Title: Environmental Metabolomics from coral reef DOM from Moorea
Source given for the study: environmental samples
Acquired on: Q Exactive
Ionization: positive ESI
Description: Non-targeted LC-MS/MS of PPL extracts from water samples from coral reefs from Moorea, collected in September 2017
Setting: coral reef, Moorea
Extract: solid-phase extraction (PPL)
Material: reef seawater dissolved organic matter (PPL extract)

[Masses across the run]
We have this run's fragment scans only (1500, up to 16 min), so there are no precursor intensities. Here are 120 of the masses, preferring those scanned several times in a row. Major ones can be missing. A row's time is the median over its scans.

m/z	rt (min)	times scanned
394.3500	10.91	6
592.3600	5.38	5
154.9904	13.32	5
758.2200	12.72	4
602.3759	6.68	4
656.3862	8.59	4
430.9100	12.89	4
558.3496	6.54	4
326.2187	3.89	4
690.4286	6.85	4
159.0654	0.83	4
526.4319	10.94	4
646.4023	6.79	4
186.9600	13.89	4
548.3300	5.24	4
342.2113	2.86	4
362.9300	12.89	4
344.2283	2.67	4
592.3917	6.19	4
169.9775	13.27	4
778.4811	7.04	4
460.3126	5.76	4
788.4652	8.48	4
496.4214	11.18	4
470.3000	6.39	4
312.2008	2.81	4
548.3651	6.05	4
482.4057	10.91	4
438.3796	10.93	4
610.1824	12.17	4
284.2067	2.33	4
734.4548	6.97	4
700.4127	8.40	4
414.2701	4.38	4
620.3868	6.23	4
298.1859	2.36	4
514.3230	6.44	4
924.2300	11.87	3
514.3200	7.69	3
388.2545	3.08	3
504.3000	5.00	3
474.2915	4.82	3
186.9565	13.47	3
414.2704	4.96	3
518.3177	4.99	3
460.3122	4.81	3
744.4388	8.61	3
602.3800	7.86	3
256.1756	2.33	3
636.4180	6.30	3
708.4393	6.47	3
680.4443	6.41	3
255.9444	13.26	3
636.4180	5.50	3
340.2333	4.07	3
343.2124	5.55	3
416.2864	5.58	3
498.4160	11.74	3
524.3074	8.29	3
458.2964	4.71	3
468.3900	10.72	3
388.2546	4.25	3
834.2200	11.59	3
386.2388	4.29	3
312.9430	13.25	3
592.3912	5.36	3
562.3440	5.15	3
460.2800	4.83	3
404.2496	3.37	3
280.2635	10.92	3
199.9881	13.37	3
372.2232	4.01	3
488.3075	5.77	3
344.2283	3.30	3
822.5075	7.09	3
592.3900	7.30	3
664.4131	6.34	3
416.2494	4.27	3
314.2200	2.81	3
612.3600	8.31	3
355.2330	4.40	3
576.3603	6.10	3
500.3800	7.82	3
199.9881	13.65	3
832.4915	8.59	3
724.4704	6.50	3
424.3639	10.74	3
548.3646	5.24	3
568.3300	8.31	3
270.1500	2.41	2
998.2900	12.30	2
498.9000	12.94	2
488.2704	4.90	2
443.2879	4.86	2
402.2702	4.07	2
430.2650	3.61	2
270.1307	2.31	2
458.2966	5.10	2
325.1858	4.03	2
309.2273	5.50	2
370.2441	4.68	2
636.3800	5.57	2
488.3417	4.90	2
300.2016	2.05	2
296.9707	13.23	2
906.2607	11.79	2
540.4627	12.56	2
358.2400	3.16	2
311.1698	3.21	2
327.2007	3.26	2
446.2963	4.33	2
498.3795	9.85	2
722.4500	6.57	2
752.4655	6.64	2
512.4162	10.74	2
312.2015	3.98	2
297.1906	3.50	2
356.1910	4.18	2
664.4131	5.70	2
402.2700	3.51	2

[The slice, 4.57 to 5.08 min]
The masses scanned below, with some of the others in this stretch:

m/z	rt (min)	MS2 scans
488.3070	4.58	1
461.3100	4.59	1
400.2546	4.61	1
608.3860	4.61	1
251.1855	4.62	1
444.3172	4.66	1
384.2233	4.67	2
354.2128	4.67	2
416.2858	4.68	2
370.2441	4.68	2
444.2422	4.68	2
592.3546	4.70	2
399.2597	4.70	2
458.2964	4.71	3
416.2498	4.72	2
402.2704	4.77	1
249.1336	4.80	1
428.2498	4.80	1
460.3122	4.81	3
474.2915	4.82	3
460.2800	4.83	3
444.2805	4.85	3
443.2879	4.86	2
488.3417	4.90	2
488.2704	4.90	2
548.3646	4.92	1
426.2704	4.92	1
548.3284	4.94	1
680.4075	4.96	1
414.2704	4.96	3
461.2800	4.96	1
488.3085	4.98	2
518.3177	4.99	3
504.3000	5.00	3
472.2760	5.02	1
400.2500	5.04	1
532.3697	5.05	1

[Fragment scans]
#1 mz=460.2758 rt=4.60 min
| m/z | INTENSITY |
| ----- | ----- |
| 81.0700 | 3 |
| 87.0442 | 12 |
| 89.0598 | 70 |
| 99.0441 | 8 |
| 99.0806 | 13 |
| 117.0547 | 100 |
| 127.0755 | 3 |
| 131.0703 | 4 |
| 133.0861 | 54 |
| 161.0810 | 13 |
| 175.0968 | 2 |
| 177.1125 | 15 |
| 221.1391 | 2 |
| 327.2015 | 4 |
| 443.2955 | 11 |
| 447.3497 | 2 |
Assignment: Likely COC(=O)COCCOCCOCCOCCOCCOCCOCCOCCO (C19H38O11, [M+NH4]+). Class: Carboxylic acids and derivatives.
Assigned peaks:
  327.2015: C14H31O8+
  161.0810: C7H13O4+
  131.0703: C6H11O3+
  117.0547: C5H9O3+
  99.0806: C6H11O+
  99.0441: C5H7O2+
  89.0598: C4H9O2+ (*CCOCCO)
  87.0442: C4H7O2+
Ranked candidates for C19H38O11 [M+NH4]+:
  COC(=O)COCCOCCOCCOCCOCCOCCOCCOCCO (0.72)
  O=C(O)CCOCCOCCOCCOCCOCCOCCOCCOCCO (0.05)
  not listed (0.23)

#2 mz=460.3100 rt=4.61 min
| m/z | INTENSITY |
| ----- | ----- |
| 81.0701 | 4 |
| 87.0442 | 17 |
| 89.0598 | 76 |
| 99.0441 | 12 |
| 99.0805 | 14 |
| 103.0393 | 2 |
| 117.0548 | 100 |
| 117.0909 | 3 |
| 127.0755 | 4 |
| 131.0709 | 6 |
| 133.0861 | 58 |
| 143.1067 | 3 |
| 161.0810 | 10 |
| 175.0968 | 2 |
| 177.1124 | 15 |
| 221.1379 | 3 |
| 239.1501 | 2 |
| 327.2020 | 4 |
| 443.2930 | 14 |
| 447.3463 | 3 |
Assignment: C20H46NO10+; most likely C20H42O10 as [M+NH4]+. No structure assigned. Class: Organooxygen compounds.
Assigned peaks:
  161.0810: C7H13O4+
  131.0709: C6H11O3+
  127.0755: C7H11O2+
  117.0548: C5H9O3+
  99.0805: C6H11O+
  99.0441: C5H7O2+
  89.0598: C4H9O2+
  87.0442: C4H7O2+

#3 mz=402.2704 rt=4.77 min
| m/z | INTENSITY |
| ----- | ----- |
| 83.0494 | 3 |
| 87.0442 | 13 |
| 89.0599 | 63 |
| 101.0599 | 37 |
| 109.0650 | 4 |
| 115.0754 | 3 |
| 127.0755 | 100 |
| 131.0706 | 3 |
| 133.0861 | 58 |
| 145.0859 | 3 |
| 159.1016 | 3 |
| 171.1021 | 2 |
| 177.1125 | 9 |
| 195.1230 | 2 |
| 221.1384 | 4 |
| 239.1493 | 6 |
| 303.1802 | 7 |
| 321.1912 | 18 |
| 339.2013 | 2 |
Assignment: Best ion formula, uncertain: C17H40NO9+. Another ion of the same compound would help confirm this.
Assigned peaks:
  321.1912: C15H29O7+
  303.1802: C15H27O6+
  239.1493: C10H23O6+
  127.0755: C7H11O2+
  109.0650: C7H9O+
  101.0599: C5H9O2+
  89.0599: C4H9O2+
  87.0442: C4H7O2+

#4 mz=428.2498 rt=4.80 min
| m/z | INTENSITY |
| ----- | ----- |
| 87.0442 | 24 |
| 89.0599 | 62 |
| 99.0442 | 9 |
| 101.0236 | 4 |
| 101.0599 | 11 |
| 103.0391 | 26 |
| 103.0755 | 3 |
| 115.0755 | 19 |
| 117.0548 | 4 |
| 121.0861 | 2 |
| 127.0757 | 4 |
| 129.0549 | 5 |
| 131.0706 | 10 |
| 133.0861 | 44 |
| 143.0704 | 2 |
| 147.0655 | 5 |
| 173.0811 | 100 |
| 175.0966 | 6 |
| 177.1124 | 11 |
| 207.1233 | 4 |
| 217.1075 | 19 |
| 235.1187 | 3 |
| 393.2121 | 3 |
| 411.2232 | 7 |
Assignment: C18H38NO10+; most likely C18H34O10 as [M+NH4]+. No structure assigned.
Assigned peaks:
  411.2232: C18H35O10+
  217.1075: C10H17O5+
  175.0966: C8H15O4+
  173.0811: C8H13O4+
  147.0655: C6H11O4+
  131.0706: C6H11O3+
  129.0549: C6H9O3+
  117.0548: C5H9O3+
  115.0755: C6H11O2+
  103.0391: C4H7O3+
  101.0599: C5H9O2+
  101.0236: C4H5O3+
  99.0442: C5H7O2+
  89.0599: C4H9O2+
  87.0442: C4H7O2+

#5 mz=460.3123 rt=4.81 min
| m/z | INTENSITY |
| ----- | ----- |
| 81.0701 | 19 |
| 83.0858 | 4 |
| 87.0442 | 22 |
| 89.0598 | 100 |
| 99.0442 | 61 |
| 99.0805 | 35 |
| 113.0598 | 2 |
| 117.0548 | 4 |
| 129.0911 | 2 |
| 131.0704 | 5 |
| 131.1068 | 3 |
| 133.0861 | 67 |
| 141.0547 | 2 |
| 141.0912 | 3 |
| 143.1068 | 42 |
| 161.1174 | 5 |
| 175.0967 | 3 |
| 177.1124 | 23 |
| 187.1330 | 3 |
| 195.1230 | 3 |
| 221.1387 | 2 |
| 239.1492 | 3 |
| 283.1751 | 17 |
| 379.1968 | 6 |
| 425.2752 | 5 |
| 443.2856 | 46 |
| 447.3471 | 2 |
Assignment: C20H46NO10+; most likely C20H42O10 as [M+NH4]+. No structure assigned. Class: Organooxygen compounds.
Assigned peaks:
  443.2856: C20H43O10+
  425.2752: C20H41O9+
  283.1751: C12H27O7+
  161.1174: C8H17O3+
  143.1068: C8H15O2+
  131.0704: C6H11O3+
  117.0548: C5H9O3+
  99.0805: C6H11O+
  99.0442: C5H7O2+
  89.0598: C4H9O2+
  87.0442: C4H7O2+
  81.0701: C6H9+

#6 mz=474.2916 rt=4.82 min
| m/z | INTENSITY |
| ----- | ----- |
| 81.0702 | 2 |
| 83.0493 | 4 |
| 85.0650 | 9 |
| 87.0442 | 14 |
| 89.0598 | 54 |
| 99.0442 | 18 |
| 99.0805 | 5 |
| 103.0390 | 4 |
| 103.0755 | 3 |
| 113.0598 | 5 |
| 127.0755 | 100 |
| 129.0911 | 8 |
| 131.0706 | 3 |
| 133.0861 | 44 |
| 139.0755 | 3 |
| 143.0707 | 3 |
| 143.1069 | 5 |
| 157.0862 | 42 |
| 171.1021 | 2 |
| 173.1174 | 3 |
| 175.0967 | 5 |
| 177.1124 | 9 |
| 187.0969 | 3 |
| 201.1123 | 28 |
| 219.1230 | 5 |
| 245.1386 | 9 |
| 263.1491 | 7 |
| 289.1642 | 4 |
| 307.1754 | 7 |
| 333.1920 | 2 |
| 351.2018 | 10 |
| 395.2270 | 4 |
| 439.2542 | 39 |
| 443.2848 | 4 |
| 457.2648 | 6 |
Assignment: C20H44NO11+; most likely C20H40O11 as [M+NH4]+. No structure assigned.
Assigned peaks:
  457.2648: C20H41O11+
  439.2542: C20H39O10+
  245.1386: C12H21O5+
  219.1230: C10H19O5+
  201.1123: C10H17O4+
  175.0967: C8H15O4+
  157.0862: C8H13O3+
  143.1069: C8H15O2+
  129.0911: C7H13O2+
  127.0755: C7H11O2+
  113.0598: C6H9O2+
  99.0805: C6H11O+
  99.0442: C5H7O2+
  89.0598: C4H9O2+
  87.0442: C4H7O2+
  85.0650: C5H9O+

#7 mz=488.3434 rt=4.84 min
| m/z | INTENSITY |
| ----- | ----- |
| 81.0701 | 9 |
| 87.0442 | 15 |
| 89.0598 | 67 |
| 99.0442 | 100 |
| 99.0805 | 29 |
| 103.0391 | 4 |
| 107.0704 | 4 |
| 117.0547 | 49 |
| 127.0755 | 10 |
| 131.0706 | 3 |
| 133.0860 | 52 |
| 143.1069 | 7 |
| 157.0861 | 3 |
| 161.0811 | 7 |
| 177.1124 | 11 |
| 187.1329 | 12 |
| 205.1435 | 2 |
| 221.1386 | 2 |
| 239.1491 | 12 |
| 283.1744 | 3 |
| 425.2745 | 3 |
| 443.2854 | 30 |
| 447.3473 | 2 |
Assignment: C22H50NO10+; most likely C22H46O10 as [M+NH4]+. No structure assigned. Class: Organooxygen compounds.
Assigned peaks:
  443.2854: C20H43O10+
  239.1491: C10H23O6+
  187.1329: C10H19O3+
  161.0811: C7H13O4+
  143.1069: C8H15O2+
  127.0755: C7H11O2+
  117.0547: C5H9O3+
  99.0805: C6H11O+
  99.0442: C5H7O2+
  89.0598: C4H9O2+
  87.0442: C4H7O2+
  81.0701: C6H9+

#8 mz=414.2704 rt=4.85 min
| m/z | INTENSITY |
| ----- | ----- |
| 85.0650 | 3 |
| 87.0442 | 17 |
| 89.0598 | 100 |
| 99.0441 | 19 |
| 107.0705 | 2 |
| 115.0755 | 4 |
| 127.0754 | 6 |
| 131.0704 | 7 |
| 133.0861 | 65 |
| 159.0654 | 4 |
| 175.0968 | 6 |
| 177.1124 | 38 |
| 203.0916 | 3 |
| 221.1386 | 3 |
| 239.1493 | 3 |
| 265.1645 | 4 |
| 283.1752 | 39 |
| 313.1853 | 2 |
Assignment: C18H40NO9+; most likely C18H36O9 as [M+NH4]+. No structure assigned.
Assigned peaks:
  283.1752: C12H27O7+
  175.0968: C8H15O4+
  131.0704: C6H11O3+
  127.0754: C7H11O2+
  99.0441: C5H7O2+
  89.0598: C4H9O2+
  87.0442: C4H7O2+

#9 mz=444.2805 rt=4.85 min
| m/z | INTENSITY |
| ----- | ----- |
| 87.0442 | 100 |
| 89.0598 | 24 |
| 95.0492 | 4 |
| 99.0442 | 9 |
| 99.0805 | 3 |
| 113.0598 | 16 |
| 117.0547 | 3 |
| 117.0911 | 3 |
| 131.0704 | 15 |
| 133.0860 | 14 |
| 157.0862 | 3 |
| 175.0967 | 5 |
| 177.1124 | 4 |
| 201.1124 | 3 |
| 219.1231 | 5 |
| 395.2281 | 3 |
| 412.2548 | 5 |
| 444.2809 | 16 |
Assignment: C19H42NO10+; most likely C19H38O10 as [M+NH4]+. No structure assigned. Class: Organooxygen compounds.
Assigned peaks:
  444.2809: precursor
  412.2548: C18H38NO9+
  219.1231: C10H19O5+
  175.0967: C8H15O4+
  131.0704: C6H11O3+
  113.0598: C6H9O2+
  99.0442: C5H7O2+
  95.0492: C6H7O+
  89.0598: C4H9O2+
  87.0442: C4H7O2+

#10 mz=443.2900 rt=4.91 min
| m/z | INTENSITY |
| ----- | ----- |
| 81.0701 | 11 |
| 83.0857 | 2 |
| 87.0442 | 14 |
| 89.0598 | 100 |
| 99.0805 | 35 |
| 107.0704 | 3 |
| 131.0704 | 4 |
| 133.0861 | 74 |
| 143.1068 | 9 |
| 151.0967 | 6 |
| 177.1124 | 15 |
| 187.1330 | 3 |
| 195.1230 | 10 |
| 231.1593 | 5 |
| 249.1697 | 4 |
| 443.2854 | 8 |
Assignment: Low-mass fragments fit 151.0967 C6H15O4+, 143.1068 C8H15O2+, 99.0805 C6H11O+, 89.0598 C4H9O2+, 87.0442 C4H7O2+, 81.0701 C6H9+. Often a marker: 89.0598 (polyethylene glycol unit); isomers are possible.

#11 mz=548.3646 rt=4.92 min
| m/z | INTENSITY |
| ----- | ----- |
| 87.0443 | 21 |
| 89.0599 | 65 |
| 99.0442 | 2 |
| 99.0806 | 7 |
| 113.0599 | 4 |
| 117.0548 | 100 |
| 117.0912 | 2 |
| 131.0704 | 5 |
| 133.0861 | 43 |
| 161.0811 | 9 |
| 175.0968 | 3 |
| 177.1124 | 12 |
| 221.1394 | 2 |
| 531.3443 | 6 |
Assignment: C24H54NO12+; most likely C24H50O12 as [M+NH4]+. No structure assigned. Class: Organooxygen compounds.
Assigned peaks:
  161.0811: C7H13O4+
  131.0704: C6H11O3+
  117.0548: C5H9O3+
  99.0806: C6H11O+
  89.0599: C4H9O2+
  87.0443: C4H7O2+

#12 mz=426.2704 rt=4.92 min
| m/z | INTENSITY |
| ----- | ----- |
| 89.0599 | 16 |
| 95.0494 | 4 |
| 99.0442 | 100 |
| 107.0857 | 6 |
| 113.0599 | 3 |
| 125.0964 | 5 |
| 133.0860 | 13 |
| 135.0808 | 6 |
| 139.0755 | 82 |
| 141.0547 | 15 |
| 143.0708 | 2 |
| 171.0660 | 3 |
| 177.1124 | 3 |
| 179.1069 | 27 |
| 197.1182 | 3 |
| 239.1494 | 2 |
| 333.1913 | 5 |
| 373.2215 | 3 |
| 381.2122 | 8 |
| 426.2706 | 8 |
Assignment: Best ion formula, uncertain: C19H40NO9+. Another ion of the same compound would help confirm this.
Assigned peaks:
  426.2706: precursor
  381.2122: C17H33O9+
  333.1913: C16H29O7+
  179.1069: C11H15O2+
  141.0547: C7H9O3+
  139.0755: C8H11O2+
  135.0808: C9H11O+
  125.0964: C8H13O+
  107.0857: C8H11+
  99.0442: C5H7O2+
  89.0599: C4H9O2+

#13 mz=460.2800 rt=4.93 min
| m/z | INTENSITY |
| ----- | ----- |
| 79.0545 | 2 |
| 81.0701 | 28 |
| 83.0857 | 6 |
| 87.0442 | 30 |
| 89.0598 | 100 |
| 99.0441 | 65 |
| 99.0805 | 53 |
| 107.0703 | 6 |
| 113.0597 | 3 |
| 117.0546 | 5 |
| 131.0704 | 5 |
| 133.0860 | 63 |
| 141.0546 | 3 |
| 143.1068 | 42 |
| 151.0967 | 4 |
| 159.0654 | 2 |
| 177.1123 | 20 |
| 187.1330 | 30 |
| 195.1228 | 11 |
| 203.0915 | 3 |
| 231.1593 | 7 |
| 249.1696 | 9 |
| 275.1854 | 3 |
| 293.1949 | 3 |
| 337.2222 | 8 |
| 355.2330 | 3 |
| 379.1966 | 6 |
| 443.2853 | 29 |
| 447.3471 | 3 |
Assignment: Low-mass fragments fit 143.1068 C8H15O2+, 131.0704 C6H11O3+, 117.0546 C5H9O3+, 107.0703 C4H11O3+, 99.0805 C6H11O+, 99.0441 C5H7O2+, 89.0598 C4H9O2+, 87.0442 C4H7O2+, 83.0857 C6H11+, 81.0701 C6H9+. Often a marker: 89.0598 (polyethylene glycol unit); isomers are possible. Tentative formulas, best first: C21H44NNaO6P+, score 0.08.

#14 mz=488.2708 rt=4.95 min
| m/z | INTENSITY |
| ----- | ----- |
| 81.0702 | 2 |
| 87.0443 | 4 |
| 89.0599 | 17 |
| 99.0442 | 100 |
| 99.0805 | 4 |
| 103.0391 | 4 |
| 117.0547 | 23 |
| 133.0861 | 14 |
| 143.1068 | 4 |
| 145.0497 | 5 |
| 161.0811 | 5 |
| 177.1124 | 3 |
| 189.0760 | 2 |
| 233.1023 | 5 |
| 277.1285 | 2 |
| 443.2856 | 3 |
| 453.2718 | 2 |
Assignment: [M+NH4]+ of C20H38O12; best candidate, uncertain: O=C(O)CCOCCOCCOCCOCCOCCOCCOCCOCCC(=O)O. Class: Carboxylic acids and derivatives.
Assigned peaks:
  233.1023: C10H17O6+
  161.0811: C7H13O4+
  145.0497: C6H9O4+
  117.0547: C5H9O3+
  99.0805: C6H11O+
  99.0442: C5H7O2+
  89.0599: C4H9O2+
  87.0443: C4H7O2+
Ranked candidates for C20H38O12 [M+NH4]+:
  O=C(O)CCOCCOCCOCCOCCOCCOCCOCCOCCC(=O)O (0.61)
  COC(=O)COCCOCCOCCOCCOCCOCCOCCOCC(=O)OC (0.07)
  not listed (0.32)

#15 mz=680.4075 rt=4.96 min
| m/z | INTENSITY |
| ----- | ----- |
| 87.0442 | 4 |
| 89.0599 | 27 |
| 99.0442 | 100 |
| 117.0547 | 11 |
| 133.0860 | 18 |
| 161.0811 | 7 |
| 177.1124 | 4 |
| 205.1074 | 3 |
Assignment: C29H62NO16+; most likely C29H58O16 as [M+NH4]+. No structure assigned. Class: Carboxylic acids and derivatives.
Assigned peaks:
  161.0811: C7H13O4+
  117.0547: C5H9O3+
  99.0442: C5H7O2+
  89.0599: C4H9O2+
  87.0442: C4H7O2+
Ranked candidates for C29H58O16 [M+NH4]+:
  O=C(O)CCOCCOCCOCCOCCOCCOCCOCCOCCOCCOCCOCCOCCOCCO (0.23)
  O=C(CCOCCOCCOCCOCCOCCOCCOCCO)OCCOCCOCCOCCOCCOCCO (in silico) (0.04)
  COC(=O)COCCOCCOCCOCCOCCOCCOCCOCCOCCOCCOCCOCCOCCO (0.04)
  O=C(CCOCCOCCOCCOCCOCCOCCOCCOCCOCCOCCOCCOCCO)OCCO (in silico) (0.03)
  not listed (0.66)

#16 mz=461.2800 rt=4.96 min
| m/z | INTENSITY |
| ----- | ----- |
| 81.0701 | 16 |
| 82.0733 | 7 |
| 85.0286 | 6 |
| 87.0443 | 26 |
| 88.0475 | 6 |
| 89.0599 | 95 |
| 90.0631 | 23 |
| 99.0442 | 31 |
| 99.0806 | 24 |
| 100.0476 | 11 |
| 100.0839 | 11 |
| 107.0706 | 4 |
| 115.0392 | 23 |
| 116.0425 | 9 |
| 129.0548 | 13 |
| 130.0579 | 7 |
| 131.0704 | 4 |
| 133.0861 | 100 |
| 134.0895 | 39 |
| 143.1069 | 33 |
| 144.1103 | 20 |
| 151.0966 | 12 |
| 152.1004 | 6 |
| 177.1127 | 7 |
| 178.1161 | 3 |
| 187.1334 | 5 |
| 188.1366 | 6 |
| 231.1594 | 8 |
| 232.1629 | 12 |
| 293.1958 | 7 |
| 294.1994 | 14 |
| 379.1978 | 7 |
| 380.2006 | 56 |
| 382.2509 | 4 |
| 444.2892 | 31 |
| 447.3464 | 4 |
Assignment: Low-mass fragments fit 151.0966 C6H15O4+, 143.1069 C8H15O2+, 129.0548 C6H9O3+, 115.0392 C5H7O3+, 99.0806 C6H11O+, 99.0442 C5H7O2+, 89.0599 C4H9O2+, 87.0443 C4H7O2+, 85.0286 C4H5O2+, 81.0701 C6H9+. Often a marker: 89.0599 (polyethylene glycol unit); isomers are possible. Tentative formulas, best first: C21H41N4O5S+, score 0.12.

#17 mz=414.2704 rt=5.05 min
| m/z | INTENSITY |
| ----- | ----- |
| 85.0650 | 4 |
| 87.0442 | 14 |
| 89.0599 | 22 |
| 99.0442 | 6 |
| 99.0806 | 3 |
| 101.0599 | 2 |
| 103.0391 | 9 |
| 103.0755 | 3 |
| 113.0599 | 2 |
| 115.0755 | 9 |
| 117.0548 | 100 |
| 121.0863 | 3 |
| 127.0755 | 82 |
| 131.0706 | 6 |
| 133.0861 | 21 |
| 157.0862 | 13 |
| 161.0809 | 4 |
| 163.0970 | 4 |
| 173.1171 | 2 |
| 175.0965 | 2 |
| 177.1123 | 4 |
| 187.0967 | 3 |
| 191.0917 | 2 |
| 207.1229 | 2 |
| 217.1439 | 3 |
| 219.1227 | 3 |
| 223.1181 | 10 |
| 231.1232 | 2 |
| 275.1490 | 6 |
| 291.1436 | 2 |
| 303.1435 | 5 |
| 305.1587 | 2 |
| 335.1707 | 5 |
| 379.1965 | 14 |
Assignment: Best ion formula, uncertain: C18H40NO9+.
Assigned peaks:
  223.1181: C9H19O6+
  163.0970: C7H15O4+
  161.0809: C7H13O4+
  157.0862: C8H13O3+
  131.0706: C6H11O3+
  127.0755: C7H11O2+
  117.0548: C5H9O3+
  115.0755: C6H11O2+
  103.0391: C4H7O3+
  99.0442: C5H7O2+
  89.0599: C4H9O2+
  87.0442: C4H7O2+

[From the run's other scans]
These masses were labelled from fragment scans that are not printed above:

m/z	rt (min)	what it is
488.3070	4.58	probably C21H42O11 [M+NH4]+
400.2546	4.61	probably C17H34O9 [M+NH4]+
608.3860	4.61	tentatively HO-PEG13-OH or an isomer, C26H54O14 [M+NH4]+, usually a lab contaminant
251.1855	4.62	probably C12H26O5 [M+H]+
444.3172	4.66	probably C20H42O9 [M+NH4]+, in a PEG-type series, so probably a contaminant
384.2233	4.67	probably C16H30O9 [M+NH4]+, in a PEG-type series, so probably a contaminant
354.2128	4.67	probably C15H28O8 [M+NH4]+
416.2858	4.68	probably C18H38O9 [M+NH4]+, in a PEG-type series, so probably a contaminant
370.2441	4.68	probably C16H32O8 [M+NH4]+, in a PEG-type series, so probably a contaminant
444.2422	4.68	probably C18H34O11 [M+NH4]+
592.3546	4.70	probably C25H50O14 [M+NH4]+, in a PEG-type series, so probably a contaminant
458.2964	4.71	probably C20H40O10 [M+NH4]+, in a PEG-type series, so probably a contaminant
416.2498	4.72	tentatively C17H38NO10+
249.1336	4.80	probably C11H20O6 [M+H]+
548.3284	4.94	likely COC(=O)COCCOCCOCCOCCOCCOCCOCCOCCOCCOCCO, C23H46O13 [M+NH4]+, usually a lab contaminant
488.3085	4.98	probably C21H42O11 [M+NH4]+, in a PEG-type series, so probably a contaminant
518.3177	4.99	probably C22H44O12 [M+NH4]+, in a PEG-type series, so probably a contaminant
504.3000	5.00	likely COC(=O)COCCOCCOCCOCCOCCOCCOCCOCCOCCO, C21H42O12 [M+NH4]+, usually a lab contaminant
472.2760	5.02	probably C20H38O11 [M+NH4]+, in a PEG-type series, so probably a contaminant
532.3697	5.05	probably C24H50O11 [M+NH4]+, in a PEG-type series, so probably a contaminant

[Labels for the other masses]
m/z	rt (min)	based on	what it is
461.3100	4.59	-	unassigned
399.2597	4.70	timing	probably [M+H]+ of the molecule that gives 416.2858 (C18H38O9), in a PEG-type series, so probably a contaminant
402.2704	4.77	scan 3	tentatively C17H40NO9+, in a PEG-type series, so probably a contaminant
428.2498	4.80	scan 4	probably C18H34O10 [M+NH4]+, in a PEG-type series, so probably a contaminant
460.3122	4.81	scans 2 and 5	probably C20H42O10 [M+NH4]+, in a PEG-type series, so probably a contaminant
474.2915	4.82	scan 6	probably C20H40O11 [M+NH4]+, in a PEG-type series, so probably a contaminant
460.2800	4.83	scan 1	likely COC(=O)COCCOCCOCCOCCOCCOCCOCCOCCO, C19H38O11 [M+NH4]+, usually a lab contaminant
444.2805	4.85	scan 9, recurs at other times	probably C19H38O10 [M+NH4]+ (perhaps background, or a peak's tail)
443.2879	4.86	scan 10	unassigned
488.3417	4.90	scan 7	probably C22H46O10 [M+NH4]+, in a PEG-type series, so probably a contaminant
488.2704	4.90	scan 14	tentatively O=C(O)CCOCCOCCOCCOCCOCCOCCOCCOCCC(=O)O, C20H38O12 [M+NH4]+, usually a lab contaminant
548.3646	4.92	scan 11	probably C24H50O12 [M+NH4]+, in a PEG-type series, so probably a contaminant
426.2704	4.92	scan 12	tentatively C19H40NO9+
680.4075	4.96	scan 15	probably C29H58O16 [M+NH4]+, in a PEG-type series, so probably a contaminant
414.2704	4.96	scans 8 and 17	probably C18H36O9 [M+NH4]+, in a PEG-type series, so probably a contaminant
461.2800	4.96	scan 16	unassigned
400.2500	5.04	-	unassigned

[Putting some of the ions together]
- At 4.68 min, 2 masses probably come from one molecule, C18H38O9, in a PEG-type series, so probably a contaminant: 416.2858 [M+NH4]+ and 399.2597 [M+H]+.